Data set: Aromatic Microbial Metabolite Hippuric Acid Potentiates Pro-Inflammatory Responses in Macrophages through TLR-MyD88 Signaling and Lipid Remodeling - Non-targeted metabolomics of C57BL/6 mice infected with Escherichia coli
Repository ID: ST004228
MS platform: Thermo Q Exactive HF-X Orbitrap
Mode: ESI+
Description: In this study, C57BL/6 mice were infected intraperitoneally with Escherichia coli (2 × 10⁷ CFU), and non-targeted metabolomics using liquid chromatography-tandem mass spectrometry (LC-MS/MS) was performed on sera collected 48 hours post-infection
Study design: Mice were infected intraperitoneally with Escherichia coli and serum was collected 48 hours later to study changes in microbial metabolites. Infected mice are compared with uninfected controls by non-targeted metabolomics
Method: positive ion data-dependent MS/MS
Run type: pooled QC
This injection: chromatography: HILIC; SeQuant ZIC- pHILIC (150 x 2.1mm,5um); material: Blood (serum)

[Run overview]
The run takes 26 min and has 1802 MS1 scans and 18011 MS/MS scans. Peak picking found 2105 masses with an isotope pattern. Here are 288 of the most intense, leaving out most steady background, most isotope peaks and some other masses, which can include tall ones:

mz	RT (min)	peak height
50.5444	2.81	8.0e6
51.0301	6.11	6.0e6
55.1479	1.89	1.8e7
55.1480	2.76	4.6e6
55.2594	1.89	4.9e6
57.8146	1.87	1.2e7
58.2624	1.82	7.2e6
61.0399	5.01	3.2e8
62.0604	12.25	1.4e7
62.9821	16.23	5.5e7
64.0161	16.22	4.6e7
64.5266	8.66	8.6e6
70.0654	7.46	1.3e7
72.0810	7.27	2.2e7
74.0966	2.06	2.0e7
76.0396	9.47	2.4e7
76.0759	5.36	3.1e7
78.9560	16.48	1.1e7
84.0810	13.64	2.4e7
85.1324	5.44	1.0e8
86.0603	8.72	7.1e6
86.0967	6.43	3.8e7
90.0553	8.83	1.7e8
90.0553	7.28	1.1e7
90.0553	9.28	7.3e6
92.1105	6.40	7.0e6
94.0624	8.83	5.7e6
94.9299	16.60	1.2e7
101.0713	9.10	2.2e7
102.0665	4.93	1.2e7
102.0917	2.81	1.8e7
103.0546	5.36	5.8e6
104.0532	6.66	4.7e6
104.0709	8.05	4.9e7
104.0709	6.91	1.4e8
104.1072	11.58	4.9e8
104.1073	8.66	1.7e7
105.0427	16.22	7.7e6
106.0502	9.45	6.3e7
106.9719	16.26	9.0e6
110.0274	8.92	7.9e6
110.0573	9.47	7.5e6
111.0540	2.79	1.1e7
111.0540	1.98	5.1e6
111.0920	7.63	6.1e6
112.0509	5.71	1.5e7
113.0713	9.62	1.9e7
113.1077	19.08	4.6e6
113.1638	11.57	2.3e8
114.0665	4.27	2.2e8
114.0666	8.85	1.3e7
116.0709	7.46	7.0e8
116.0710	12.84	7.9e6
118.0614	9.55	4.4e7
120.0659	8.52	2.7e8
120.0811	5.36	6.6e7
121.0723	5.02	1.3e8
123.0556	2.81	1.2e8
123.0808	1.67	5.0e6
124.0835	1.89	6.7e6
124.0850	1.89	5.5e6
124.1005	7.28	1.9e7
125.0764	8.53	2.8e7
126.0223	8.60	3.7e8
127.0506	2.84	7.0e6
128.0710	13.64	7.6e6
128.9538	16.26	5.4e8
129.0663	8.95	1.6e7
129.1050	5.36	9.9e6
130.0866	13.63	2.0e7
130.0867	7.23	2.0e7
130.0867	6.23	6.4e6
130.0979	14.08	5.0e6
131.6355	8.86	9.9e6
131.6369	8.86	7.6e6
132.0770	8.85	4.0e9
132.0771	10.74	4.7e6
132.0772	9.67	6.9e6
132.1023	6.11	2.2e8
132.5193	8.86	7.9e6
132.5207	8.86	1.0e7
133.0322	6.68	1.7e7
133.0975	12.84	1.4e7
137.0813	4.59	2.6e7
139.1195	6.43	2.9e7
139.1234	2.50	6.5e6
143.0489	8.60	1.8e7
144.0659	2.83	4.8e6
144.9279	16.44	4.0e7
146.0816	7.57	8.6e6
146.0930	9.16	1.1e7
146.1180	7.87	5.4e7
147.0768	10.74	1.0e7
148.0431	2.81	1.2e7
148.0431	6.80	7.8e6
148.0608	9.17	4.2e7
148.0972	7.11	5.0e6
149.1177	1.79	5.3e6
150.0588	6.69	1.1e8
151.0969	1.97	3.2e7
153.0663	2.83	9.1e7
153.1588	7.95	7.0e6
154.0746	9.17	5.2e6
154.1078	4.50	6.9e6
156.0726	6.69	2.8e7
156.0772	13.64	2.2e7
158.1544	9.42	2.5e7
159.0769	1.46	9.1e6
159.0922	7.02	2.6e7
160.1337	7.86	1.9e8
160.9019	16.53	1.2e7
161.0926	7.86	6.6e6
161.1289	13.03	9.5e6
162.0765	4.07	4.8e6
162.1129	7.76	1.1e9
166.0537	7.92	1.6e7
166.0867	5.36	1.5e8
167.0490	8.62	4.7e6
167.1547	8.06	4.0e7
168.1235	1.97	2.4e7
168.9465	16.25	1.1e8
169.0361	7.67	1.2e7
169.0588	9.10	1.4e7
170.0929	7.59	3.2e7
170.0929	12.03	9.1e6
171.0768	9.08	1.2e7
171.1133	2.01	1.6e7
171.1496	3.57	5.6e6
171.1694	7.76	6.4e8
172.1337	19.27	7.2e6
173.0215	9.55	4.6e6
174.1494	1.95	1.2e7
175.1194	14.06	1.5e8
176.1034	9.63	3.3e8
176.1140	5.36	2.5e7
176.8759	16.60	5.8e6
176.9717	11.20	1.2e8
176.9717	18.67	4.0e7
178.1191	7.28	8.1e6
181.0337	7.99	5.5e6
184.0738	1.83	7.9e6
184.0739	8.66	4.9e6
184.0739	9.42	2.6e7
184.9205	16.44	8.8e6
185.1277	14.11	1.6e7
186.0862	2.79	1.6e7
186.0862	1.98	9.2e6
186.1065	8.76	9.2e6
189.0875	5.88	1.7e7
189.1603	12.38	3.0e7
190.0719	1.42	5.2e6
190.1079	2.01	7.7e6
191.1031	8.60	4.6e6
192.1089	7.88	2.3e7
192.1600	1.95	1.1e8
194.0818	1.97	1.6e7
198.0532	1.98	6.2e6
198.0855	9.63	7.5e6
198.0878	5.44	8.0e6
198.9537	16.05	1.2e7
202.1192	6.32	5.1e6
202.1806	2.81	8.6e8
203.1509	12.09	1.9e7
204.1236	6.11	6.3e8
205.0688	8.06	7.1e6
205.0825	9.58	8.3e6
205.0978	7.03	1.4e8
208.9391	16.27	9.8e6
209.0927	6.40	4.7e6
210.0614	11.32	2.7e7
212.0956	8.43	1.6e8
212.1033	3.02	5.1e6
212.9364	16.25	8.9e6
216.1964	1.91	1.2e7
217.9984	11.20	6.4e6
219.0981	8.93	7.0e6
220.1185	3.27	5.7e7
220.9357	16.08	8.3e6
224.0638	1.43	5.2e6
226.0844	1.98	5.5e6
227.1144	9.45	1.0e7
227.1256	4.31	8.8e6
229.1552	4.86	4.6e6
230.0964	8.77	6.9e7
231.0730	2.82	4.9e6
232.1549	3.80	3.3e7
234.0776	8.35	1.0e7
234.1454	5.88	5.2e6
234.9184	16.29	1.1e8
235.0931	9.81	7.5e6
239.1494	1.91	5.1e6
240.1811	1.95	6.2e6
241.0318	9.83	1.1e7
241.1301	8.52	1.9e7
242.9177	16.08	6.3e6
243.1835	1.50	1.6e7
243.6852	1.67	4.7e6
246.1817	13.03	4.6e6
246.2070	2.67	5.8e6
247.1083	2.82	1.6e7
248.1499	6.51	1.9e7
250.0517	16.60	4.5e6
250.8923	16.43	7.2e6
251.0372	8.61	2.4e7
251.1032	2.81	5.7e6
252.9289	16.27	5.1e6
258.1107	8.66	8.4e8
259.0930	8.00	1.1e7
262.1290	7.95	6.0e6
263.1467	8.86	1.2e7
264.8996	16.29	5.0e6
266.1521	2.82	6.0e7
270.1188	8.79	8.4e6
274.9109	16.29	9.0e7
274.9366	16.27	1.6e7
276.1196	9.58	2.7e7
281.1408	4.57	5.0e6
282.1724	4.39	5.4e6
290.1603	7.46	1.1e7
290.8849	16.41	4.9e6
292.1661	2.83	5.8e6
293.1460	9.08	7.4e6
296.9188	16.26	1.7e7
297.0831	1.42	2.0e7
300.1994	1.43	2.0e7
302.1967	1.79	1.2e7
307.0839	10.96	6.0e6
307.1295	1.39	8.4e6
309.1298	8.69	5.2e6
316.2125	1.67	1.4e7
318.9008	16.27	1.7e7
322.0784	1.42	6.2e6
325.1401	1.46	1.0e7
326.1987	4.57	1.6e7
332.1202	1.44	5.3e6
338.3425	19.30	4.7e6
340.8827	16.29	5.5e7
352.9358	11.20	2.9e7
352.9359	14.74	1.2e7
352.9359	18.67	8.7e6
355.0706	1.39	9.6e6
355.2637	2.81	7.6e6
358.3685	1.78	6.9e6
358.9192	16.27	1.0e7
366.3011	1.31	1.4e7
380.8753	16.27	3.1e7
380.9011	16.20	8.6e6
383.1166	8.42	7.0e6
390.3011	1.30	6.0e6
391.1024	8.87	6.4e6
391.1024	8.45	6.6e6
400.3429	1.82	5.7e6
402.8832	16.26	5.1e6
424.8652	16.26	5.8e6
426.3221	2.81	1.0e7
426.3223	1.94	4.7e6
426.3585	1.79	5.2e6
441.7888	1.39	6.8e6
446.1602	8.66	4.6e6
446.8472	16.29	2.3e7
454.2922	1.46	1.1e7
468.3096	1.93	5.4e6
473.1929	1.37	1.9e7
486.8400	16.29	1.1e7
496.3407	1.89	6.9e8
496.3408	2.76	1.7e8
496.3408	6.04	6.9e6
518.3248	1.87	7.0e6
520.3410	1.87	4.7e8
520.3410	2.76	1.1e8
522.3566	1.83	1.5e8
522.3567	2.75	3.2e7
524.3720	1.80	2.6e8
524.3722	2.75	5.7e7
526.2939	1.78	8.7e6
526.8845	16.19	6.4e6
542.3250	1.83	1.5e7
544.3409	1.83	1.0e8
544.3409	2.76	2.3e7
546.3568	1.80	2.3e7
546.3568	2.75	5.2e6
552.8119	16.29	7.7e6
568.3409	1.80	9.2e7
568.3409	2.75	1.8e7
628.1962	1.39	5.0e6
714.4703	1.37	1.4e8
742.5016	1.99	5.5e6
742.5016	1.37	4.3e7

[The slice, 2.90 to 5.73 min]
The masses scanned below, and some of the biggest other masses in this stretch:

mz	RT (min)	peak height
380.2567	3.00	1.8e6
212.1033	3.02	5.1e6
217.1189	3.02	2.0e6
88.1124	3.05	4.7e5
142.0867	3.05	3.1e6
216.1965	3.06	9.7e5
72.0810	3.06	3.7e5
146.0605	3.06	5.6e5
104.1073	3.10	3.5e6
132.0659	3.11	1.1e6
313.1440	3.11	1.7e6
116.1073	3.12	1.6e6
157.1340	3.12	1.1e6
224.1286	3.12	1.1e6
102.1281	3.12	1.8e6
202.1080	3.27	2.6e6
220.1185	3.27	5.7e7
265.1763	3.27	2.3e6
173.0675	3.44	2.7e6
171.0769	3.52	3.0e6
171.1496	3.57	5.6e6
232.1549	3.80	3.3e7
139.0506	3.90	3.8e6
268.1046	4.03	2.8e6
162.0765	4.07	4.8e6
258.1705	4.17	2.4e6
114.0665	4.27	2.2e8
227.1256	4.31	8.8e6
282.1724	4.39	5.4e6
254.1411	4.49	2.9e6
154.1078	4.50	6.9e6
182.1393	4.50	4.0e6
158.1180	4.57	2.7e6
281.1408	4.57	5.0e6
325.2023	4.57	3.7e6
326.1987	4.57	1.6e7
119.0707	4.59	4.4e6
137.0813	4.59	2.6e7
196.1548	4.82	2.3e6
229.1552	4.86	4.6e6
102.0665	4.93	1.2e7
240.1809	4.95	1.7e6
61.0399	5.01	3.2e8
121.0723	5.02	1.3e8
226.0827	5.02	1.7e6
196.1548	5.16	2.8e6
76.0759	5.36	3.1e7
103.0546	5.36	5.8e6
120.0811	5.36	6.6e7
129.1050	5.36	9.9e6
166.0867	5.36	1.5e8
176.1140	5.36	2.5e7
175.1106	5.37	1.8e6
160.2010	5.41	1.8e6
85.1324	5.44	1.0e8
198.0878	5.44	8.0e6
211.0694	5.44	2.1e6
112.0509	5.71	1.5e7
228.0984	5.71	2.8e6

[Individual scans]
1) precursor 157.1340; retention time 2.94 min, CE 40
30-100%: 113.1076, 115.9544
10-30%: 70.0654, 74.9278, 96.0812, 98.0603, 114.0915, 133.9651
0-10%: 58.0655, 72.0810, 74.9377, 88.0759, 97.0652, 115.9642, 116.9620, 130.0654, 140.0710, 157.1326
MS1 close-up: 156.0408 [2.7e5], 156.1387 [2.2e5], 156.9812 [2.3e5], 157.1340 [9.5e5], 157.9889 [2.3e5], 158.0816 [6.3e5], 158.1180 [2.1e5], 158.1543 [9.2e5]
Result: Ion formula C8H17N2O+; adduct and structure open.
Assigned peaks: 58.0655 C3H8N+ | 70.0654 C4H8N+ | 72.0810 C4H10N+ | 88.0759 C4H10NO+ | 96.0812 C6H10N+ | 97.0652 C6H9O+ | 98.0603 C5H8NO+ | 113.1076 C6H13N2+ | 114.0915 C6H12NO+ | 157.1326 precursor

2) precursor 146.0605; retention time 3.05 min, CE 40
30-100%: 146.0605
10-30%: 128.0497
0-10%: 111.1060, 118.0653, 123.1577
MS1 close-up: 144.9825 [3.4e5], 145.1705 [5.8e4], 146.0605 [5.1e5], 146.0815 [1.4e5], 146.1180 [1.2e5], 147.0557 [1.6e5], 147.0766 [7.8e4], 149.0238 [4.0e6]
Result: Ion formula C9H8NO+; adduct and structure open.
Assigned peaks: 118.0653 C8H8N+ | 128.0497 C9H6N+ | 146.0605 precursor

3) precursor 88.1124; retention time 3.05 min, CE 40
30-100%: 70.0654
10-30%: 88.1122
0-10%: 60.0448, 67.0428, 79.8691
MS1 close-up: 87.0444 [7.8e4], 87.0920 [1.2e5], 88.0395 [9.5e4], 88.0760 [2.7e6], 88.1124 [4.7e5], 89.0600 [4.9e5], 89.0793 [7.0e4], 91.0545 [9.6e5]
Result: Tentative composition C5H14N+. The spectrum may be mixed.

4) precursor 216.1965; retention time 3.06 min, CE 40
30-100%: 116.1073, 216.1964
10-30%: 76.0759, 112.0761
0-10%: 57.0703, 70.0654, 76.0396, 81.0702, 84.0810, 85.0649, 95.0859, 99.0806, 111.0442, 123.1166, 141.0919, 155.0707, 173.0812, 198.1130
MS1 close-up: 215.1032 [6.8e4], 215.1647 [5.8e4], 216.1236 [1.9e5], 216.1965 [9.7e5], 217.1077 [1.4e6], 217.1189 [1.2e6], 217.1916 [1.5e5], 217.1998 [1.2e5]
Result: Likely formula C12H25NO2 ([M+H]+, ion C12H26NO2+).
Assigned peaks: 57.0703 C4H9+ | 70.0654 C4H8N+ | 76.0396 C2H6NO2+ | 76.0759 C3H10NO+ | 81.0702 C6H9+ | 84.0810 C5H10N+ | 85.0649 C5H9O+ | 95.0859 C7H11+ | 99.0806 C6H11O+ | 112.0761 C6H10NO+ | 116.1073 C6H14NO+ | 123.1166 C9H15+ | 216.1964 precursor
Structure candidates for C12H25NO2 [M+H]+, most likely first: 1-(2-methoxyethyl)-2,2,6,6-tetramethylpiperidin-4-ol, COCCN1C(C)(C)CC(O)CC1(C)C 0.11 | something else 0.89

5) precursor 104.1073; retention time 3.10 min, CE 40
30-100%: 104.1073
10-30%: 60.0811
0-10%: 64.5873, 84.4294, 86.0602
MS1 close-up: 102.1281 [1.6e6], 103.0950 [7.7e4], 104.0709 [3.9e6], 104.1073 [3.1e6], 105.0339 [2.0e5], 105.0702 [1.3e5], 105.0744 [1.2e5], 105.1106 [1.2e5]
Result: Tentative composition C5H14NO+. Likely class: Organonitrogen compounds. Possibly formed in the source. The spectrum may be mixed.
Assigned peaks: 60.0811 C3H10N+ | 104.1073 precursor

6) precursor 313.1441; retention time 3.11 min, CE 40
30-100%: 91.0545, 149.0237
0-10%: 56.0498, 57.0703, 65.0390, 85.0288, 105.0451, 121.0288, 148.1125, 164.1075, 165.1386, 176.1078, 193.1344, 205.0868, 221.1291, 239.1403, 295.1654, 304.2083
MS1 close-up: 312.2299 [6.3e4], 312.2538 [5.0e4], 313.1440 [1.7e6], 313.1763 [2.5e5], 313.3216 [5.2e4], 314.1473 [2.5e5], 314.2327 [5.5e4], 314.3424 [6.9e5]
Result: [M+H]+ of C19H20O4; probably Benzyl butyl phthalate, CCCCOC(=O)c1ccccc1C(=O)OCc1ccccc1 or a near isomer. Likely class: Benzene and substituted derivatives.
Assigned peaks: 91.0545 C7H7+ | 149.0237 C8H5O3+

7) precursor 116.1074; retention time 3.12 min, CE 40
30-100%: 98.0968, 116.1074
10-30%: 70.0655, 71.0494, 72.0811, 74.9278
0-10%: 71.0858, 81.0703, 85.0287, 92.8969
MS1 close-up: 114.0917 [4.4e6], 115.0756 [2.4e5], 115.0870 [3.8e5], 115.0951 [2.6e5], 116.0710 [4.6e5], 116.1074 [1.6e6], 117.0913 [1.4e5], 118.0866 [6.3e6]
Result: Ion formula C6H14NO+; adduct and structure open. Possibly formed in the source.
Assigned peaks: 70.0655 C4H8N+ | 71.0494 C4H7O+ | 71.0858 C5H11+ | 72.0811 C4H10N+ | 81.0703 C6H9+ | 98.0968 C6H12N+ | 116.1074 precursor

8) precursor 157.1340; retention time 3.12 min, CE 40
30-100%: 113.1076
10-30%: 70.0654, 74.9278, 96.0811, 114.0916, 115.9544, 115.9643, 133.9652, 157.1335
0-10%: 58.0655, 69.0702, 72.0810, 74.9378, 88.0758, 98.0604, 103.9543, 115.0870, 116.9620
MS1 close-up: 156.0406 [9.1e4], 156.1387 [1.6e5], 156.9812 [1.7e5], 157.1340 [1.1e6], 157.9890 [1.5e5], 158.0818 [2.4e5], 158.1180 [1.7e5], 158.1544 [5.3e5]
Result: Ion formula C8H17N2O+; adduct and structure open.
Assigned peaks: 58.0655 C3H8N+ | 70.0654 C4H8N+ | 72.0810 C4H10N+ | 88.0758 C4H10NO+ | 96.0811 C6H10N+ | 98.0604 C5H8NO+ | 113.1076 C6H13N2+ | 114.0916 C6H12NO+ | 157.1335 precursor

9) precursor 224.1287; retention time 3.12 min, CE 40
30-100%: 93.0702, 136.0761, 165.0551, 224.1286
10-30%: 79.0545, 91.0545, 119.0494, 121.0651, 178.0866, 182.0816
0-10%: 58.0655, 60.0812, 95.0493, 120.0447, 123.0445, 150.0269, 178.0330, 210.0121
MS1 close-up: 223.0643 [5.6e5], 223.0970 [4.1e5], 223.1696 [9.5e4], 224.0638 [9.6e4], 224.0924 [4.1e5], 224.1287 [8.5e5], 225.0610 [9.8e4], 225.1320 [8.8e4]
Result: Ion formula C12H18NO3+; adduct and structure open.
Assigned peaks: 58.0655 C3H8N+ | 60.0812 C3H10N+ | 79.0545 C6H7+ | 91.0545 C7H7+ | 93.0702 C7H9+ | 95.0493 C6H7O+ | 119.0494 C8H7O+ | 120.0447 C7H6NO+ | 121.0651 C8H9O+ | 123.0445 C7H7O2+ | 136.0761 C8H10NO+ | 165.0551 C9H9O3+ | 178.0866 C10H12NO2+ | 182.0816 C9H12NO3+ | 224.1286 precursor

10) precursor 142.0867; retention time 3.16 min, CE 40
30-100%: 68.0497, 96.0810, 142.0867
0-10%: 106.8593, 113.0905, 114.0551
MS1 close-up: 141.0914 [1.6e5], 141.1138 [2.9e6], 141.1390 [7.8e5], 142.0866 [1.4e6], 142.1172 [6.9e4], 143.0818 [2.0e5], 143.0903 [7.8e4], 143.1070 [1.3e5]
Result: Ion formula C7H12NO2+; adduct and structure open. Likely class: Carboxylic acids and derivatives.
Assigned peaks: 68.0497 C4H6N+ | 96.0810 C6H10N+ | 114.0551 C5H8NO2+ | 142.0867 precursor

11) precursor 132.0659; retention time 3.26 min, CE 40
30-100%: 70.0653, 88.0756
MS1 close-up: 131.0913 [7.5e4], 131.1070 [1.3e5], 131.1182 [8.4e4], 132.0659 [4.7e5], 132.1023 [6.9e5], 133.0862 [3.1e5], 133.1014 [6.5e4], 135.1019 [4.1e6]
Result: Likely formula C5H9NO3 ([M+H]+, ion C5H10NO3+).
Assigned peaks: 70.0653 C4H8N+ | 88.0756 C4H10NO+

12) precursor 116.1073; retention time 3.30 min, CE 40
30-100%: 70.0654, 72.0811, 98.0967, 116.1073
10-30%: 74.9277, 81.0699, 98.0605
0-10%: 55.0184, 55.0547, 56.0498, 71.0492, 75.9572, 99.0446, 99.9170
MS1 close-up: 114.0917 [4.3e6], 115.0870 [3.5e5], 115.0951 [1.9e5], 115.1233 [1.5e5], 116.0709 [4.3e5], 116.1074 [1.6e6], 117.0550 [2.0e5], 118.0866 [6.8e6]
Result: Ion formula C6H14NO+; adduct and structure open.
Assigned peaks: 55.0184 C3H3O+ | 55.0547 C4H7+ | 56.0498 C3H6N+ | 70.0654 C4H8N+ | 71.0492 C4H7O+ | 72.0811 C4H10N+ | 81.0699 C6H9+ | 98.0967 C6H12N+ | 116.1073 precursor

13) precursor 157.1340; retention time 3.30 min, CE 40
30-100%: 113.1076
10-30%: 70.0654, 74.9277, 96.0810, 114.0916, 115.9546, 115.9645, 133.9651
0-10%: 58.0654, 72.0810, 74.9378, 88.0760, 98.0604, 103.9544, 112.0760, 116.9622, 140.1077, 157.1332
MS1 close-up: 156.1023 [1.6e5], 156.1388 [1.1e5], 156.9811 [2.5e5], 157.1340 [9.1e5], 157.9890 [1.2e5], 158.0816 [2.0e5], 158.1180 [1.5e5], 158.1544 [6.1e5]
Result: Ion formula C8H17N2O+; adduct and structure open.
Assigned peaks: 58.0654 C3H8N+ | 70.0654 C4H8N+ | 72.0810 C4H10N+ | 88.0760 C4H10NO+ | 96.0810 C6H10N+ | 98.0604 C5H8NO+ | 113.1076 C6H13N2+ | 114.0916 C6H12NO+ | 157.1332 precursor

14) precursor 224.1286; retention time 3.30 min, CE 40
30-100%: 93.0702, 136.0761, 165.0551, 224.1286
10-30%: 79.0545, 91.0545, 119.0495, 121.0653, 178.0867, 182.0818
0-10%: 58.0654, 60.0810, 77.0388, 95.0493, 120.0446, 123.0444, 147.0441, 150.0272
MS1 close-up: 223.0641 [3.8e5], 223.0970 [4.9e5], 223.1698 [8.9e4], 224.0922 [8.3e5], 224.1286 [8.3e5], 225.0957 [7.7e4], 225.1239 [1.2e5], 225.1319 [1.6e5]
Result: Ion formula C12H18NO3+; adduct and structure open.
Assigned peaks: 58.0654 C3H8N+ | 60.0810 C3H10N+ | 79.0545 C6H7+ | 91.0545 C7H7+ | 93.0702 C7H9+ | 95.0493 C6H7O+ | 119.0495 C8H7O+ | 120.0446 C7H6NO+ | 121.0653 C8H9O+ | 123.0444 C7H7O2+ | 136.0761 C8H10NO+ | 147.0441 C9H7O2+ | 165.0551 C9H9O3+ | 178.0867 C10H12NO2+ | 182.0818 C9H12NO3+ | 224.1286 precursor

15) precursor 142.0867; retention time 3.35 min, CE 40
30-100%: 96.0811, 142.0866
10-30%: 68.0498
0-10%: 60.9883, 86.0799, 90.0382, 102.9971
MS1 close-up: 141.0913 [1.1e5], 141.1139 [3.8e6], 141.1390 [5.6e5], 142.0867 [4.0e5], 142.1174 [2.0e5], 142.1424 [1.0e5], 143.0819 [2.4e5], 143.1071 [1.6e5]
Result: Ion formula C7H12NO2+; adduct and structure open. Likely class: Carboxylic acids and derivatives. Possibly formed in the source.
Assigned peaks: 68.0498 C4H6N+ | 96.0811 C6H10N+ | 142.0866 precursor

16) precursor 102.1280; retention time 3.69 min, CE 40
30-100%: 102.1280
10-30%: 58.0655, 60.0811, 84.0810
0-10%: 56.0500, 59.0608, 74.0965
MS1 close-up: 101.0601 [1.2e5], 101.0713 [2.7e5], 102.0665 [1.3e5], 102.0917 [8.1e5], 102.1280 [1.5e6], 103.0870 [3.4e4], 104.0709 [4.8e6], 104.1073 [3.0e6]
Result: Ion formula C6H16N+; adduct and structure open. Likely class: Organonitrogen compounds.
Assigned peaks: 58.0655 C3H8N+ | 60.0811 C3H10N+ | 74.0965 C4H12N+ | 102.1280 precursor

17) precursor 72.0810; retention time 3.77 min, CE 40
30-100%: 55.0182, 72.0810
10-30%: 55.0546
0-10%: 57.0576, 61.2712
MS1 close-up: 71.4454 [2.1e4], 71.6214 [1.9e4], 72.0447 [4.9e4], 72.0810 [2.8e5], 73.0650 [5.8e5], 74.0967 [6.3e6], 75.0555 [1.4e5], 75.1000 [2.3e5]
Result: Likely formula C4H9N ([M+H]+, ion C4H10N+).

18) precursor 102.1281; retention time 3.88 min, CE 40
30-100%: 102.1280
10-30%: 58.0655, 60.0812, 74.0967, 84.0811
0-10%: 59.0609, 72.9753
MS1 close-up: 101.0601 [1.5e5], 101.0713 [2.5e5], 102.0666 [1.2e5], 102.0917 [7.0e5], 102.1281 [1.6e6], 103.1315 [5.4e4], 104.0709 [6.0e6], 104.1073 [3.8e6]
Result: Ion formula C6H16N+; adduct and structure open.
Assigned peaks: 58.0655 C3H8N+ | 60.0812 C3H10N+ | 74.0967 C4H12N+ | 102.1280 precursor

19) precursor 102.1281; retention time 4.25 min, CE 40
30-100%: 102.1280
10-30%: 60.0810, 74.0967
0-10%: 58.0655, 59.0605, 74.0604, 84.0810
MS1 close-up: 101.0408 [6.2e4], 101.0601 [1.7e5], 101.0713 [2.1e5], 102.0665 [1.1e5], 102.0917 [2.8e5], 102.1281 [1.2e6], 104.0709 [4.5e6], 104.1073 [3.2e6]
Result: Ion formula C6H16N+; adduct and structure open. Likely class: Organonitrogen compounds.
Assigned peaks: 58.0655 C3H8N+ | 60.0810 C3H10N+ | 74.0967 C4H12N+ | 102.1280 precursor

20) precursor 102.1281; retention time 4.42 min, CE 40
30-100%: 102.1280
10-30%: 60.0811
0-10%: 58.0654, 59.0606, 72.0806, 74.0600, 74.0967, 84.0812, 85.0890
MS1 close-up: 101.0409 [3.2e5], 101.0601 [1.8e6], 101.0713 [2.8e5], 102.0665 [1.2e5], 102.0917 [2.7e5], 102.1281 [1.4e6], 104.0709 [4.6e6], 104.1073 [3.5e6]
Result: Ion formula C6H16N+; adduct and structure open.
Assigned peaks: 58.0654 C3H8N+ | 60.0811 C3H10N+ | 72.0806 C4H10N+ | 74.0967 C4H12N+ | 102.1280 precursor

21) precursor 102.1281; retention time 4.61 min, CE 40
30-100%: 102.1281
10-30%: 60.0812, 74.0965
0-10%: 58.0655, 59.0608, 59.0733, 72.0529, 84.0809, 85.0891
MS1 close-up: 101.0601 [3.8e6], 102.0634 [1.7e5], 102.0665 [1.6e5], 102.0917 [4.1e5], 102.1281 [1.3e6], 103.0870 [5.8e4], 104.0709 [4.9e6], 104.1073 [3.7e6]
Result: Ion formula C6H16N+; adduct and structure open.
Assigned peaks: 58.0655 C3H8N+ | 60.0812 C3H10N+ | 74.0965 C4H12N+ | 102.1281 precursor

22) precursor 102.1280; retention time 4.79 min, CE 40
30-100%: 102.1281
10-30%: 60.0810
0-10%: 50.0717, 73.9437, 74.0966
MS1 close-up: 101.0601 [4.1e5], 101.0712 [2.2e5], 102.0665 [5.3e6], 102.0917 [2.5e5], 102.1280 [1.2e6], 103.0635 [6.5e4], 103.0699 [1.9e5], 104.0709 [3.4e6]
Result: Ion formula C6H16N+; adduct and structure open.
Assigned peaks: 60.0810 C3H10N+ | 74.0966 C4H12N+ | 102.1281 precursor

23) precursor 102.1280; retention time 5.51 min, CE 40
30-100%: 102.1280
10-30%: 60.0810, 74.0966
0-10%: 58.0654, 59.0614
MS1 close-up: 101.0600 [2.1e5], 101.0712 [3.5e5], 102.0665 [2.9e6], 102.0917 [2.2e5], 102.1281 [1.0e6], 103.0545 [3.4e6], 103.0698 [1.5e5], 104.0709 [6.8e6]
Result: Ion formula C6H16N+; adduct and structure open. Likely class: Organonitrogen compounds.
Assigned peaks: 58.0654 C3H8N+ | 60.0810 C3H10N+ | 74.0966 C4H12N+ | 102.1280 precursor

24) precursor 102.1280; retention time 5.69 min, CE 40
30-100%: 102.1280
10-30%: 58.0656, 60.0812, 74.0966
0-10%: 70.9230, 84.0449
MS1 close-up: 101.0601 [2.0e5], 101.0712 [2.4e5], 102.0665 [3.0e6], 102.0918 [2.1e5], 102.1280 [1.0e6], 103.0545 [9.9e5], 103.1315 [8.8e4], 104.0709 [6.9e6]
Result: Ion formula C6H16N+; adduct and structure open.
Assigned peaks: 58.0656 C3H8N+ | 60.0812 C3H10N+ | 74.0966 C4H12N+ | 102.1280 precursor

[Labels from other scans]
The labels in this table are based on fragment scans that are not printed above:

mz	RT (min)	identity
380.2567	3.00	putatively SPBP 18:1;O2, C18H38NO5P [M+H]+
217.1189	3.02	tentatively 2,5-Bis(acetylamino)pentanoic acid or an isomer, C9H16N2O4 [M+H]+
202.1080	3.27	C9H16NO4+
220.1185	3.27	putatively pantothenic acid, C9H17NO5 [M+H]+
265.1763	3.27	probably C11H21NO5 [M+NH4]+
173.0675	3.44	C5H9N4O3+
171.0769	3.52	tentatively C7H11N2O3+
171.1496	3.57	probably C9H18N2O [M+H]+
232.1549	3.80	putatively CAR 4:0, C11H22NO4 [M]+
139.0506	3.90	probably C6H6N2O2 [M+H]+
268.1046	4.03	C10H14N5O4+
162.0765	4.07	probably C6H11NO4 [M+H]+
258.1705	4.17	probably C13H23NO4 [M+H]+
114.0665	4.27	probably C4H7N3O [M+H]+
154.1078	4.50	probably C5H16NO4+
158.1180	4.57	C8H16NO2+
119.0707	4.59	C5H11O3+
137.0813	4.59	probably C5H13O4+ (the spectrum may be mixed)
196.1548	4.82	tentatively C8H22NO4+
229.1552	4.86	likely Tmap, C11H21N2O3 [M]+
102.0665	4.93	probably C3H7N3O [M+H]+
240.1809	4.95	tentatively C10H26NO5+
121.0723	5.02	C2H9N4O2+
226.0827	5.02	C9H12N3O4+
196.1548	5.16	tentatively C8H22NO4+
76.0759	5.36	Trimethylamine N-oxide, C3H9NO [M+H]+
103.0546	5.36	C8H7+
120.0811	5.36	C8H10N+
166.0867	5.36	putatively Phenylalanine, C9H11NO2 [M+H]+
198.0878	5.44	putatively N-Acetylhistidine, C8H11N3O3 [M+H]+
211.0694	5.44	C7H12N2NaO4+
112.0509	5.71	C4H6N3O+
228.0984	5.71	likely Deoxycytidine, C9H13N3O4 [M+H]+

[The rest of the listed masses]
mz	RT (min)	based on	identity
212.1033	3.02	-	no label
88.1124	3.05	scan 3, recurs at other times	tentatively C5H14N+ (the spectrum may be mixed) (perhaps background, or a peak's tail)
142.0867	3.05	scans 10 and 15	C7H12NO2+
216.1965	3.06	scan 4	probably C12H25NO2 [M+H]+
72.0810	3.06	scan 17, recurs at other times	probably C4H9N [M+H]+ (perhaps background, or a peak's tail)
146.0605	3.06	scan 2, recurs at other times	C9H8NO+ (perhaps background, or a peak's tail)
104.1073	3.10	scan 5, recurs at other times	tentatively C5H14NO+ (the spectrum may be mixed) (perhaps background, or a peak's tail)
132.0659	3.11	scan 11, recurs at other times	probably C5H9NO3 [M+H]+ (perhaps background, or a peak's tail)
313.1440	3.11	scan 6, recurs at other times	likely Benzyl butyl phthalate or an isomer, C19H20O4 [M+H]+, usually a lab contaminant (perhaps background, or a peak's tail)
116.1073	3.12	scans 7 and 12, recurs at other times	C6H14NO+ (perhaps background, or a peak's tail)
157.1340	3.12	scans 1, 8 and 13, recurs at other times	C8H17N2O+ (perhaps background, or a peak's tail)
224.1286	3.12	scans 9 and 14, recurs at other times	C12H18NO3+ (perhaps background, or a peak's tail)
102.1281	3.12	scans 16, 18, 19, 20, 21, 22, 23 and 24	C6H16N+
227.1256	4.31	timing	probably [2M+H]+ of the molecule that gives 114.0665 (C4H7N3O)
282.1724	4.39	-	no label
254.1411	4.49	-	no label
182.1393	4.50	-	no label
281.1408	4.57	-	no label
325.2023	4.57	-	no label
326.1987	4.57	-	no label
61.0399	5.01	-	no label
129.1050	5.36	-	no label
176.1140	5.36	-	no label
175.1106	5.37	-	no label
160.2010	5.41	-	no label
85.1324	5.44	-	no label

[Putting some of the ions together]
- At 4.27 min, 2 masses probably come from one molecule, C4H7N3O: 114.0665 [M+H]+ and 227.1256 [2M+H]+.